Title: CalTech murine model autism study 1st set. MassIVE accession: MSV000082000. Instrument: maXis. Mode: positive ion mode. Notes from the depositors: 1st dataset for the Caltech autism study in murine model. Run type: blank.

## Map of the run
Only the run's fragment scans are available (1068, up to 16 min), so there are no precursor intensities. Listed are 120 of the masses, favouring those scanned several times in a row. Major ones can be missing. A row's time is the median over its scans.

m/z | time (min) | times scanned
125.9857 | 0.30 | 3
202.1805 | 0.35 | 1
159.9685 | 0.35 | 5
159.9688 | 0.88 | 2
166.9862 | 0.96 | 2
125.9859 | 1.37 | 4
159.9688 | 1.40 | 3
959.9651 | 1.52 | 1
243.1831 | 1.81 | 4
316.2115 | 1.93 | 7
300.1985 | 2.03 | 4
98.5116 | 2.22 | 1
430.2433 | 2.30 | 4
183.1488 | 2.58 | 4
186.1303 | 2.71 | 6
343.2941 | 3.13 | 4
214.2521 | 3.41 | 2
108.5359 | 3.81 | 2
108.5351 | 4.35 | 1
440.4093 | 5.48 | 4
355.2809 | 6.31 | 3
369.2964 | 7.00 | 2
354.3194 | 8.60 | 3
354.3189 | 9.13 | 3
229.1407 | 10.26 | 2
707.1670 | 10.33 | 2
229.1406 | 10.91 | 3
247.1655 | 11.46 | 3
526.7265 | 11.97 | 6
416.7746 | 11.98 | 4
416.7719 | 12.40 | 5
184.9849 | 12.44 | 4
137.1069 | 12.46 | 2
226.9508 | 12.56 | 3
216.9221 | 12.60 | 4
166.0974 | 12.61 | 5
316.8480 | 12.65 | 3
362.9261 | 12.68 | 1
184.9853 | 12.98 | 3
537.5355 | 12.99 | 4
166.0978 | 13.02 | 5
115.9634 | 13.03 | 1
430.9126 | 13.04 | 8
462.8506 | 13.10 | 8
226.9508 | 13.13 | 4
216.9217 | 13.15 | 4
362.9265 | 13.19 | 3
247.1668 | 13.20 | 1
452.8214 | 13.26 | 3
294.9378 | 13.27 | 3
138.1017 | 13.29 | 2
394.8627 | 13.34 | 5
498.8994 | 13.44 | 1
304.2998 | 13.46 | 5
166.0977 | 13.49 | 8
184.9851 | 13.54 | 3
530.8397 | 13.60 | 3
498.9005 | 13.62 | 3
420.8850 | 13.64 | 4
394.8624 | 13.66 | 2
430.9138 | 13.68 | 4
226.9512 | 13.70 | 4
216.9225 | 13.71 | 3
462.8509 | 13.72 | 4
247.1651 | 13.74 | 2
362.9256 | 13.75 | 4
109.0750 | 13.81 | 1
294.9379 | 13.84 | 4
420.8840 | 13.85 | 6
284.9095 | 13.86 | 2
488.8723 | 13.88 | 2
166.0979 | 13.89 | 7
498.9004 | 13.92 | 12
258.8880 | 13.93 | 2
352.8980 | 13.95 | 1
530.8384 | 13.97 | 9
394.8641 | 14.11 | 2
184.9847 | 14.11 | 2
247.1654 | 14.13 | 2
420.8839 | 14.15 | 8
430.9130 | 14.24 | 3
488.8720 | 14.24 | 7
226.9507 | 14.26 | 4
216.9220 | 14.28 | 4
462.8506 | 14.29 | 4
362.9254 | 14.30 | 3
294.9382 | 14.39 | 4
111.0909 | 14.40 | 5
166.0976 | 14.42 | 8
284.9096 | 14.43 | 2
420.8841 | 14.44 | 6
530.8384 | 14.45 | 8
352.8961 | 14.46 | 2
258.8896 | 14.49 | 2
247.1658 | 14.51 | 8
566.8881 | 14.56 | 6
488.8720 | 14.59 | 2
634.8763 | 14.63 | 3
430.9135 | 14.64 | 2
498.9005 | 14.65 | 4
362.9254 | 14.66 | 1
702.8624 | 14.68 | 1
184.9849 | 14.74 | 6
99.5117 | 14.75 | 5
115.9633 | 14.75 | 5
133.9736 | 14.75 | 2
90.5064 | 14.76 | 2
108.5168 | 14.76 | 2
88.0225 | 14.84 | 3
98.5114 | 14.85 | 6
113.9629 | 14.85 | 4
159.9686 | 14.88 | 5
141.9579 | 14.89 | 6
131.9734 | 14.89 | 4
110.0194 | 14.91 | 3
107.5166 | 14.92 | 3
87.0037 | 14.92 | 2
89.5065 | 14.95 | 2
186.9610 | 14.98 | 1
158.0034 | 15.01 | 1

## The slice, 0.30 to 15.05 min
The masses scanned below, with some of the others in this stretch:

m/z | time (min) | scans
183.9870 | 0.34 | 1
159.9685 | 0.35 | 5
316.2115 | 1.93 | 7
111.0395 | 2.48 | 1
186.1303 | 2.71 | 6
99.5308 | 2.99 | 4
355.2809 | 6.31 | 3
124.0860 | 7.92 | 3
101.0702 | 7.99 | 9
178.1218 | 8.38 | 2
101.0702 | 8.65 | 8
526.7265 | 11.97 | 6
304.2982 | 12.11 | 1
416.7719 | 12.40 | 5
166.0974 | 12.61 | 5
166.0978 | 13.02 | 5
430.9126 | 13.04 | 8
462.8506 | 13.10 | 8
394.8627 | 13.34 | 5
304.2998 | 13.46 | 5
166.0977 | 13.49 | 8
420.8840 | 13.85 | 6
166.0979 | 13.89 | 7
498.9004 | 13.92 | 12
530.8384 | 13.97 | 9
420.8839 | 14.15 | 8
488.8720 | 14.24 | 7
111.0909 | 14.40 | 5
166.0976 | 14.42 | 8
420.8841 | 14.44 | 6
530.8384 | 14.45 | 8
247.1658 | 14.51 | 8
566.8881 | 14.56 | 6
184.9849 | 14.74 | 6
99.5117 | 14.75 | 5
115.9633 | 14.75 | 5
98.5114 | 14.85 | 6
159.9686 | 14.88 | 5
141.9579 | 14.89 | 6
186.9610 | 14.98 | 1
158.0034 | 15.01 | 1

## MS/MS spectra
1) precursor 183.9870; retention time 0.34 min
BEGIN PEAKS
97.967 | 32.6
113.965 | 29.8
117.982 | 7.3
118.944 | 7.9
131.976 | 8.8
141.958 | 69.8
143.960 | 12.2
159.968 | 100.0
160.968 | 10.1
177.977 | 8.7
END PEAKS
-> Likely inorganic or metal-containing ion. Estimated probability 0.80.

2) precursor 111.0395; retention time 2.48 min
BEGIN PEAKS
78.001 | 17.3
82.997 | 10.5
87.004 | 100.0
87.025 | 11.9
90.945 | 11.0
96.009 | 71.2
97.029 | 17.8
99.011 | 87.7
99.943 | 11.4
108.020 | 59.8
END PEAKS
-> Formula: undetermined. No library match.

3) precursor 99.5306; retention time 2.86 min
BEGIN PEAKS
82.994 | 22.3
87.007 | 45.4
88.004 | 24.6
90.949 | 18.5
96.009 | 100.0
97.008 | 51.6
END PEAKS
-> Formula: undetermined. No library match.

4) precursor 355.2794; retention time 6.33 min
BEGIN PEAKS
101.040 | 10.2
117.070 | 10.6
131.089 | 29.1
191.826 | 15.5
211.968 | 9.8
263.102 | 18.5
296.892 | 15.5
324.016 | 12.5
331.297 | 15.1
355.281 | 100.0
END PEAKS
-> Formula: undetermined. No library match.

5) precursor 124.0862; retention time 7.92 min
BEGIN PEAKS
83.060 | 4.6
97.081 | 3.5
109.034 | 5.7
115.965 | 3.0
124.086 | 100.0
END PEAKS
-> The ion is C6H10N3+. This scan alone may not settle the call.

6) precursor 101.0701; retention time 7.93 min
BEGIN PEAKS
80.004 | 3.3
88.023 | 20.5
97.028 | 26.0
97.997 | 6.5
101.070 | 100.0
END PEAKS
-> Best ion formula, uncertain: C4H9N2O+. This scan alone may not settle the call.

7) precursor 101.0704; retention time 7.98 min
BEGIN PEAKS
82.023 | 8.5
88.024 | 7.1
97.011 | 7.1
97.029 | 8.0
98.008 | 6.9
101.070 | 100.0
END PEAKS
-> The ion is C4H9N2O+. This scan alone may not settle the call.

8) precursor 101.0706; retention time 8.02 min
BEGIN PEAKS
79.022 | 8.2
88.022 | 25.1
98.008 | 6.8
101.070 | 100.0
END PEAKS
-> The ion is C4H9N2O+. This scan alone may not settle the call.

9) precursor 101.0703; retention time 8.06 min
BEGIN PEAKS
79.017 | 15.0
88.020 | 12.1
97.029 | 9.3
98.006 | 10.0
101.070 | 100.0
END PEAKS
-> The ion is C4H9N2O+. This scan alone may not settle the call.

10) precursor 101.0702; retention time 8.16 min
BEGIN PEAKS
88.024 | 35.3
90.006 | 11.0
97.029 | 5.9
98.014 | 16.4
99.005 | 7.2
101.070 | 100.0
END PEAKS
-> Best ion formula, uncertain: C4H9N2O+.

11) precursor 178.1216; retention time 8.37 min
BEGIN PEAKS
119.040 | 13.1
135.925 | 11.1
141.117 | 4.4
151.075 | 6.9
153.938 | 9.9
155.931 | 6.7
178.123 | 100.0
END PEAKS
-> Best ion formula, uncertain: C11H16NO+. This scan alone may not settle the call.

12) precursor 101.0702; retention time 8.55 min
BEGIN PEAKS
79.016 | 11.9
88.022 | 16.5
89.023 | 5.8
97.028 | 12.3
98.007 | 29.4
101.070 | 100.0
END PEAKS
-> Best ion formula, uncertain: C4H9N2O+. This scan alone may not settle the call.

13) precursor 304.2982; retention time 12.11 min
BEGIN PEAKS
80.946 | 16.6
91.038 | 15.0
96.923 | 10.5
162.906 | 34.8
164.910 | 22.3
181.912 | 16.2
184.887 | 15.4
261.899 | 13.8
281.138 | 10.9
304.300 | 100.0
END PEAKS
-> Best ion formula, uncertain: C21H38N+. This scan alone may not settle the call. Some main peaks are unassigned, so the spectrum may be mixed.

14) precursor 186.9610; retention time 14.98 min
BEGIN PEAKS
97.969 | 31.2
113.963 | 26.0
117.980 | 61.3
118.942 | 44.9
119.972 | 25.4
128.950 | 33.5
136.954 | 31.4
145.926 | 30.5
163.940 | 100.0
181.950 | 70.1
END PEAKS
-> Likely inorganic or metal-containing ion. Estimated probability 0.80.

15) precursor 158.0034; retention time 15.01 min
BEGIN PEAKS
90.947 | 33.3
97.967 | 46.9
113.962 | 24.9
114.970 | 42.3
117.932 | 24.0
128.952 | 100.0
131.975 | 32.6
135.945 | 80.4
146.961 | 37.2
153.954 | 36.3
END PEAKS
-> Likely inorganic or metal-containing ion. Estimated probability 0.80.

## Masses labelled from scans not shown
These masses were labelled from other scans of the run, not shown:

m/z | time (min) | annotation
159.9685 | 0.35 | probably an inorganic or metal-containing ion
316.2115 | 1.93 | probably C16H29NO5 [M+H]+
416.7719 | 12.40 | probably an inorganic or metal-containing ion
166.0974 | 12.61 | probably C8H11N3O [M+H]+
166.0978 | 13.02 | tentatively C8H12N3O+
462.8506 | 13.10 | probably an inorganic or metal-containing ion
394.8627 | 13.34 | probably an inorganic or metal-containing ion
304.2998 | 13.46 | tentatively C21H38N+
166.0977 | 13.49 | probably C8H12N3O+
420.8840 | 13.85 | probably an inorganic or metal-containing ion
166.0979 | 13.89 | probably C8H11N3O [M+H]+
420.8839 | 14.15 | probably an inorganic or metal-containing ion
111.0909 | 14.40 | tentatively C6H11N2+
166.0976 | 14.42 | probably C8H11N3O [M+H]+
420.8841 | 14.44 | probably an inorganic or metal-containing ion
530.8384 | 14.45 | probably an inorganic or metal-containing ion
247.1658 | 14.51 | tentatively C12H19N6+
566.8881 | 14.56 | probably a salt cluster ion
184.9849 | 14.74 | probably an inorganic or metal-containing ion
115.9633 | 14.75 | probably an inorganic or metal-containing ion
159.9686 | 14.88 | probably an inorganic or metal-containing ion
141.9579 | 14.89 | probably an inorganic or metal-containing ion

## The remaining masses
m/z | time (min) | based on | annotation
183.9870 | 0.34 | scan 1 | probably an inorganic or metal-containing ion
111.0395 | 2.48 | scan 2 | unknown
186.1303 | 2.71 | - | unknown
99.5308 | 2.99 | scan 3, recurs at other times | unknown (perhaps background, or a peak's tail)
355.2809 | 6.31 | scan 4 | unknown
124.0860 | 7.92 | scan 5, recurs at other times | probably C6H10N3+ (perhaps background, or a peak's tail)
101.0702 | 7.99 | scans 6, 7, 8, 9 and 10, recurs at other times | tentatively C4H9N2O+ (perhaps background, or a peak's tail)
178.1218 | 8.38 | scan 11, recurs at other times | tentatively C11H16NO+ (perhaps background, or a peak's tail)
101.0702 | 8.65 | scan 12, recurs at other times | tentatively C4H9N2O+ (perhaps background, or a peak's tail)
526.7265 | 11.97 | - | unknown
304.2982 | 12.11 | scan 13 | tentatively C21H38N+ (the spectrum may be mixed)
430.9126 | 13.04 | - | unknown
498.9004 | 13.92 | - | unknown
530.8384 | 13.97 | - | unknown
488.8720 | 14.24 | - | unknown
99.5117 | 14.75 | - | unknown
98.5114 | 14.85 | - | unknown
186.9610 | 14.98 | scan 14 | probably an inorganic or metal-containing ion
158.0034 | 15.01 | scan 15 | probably an inorganic or metal-containing ion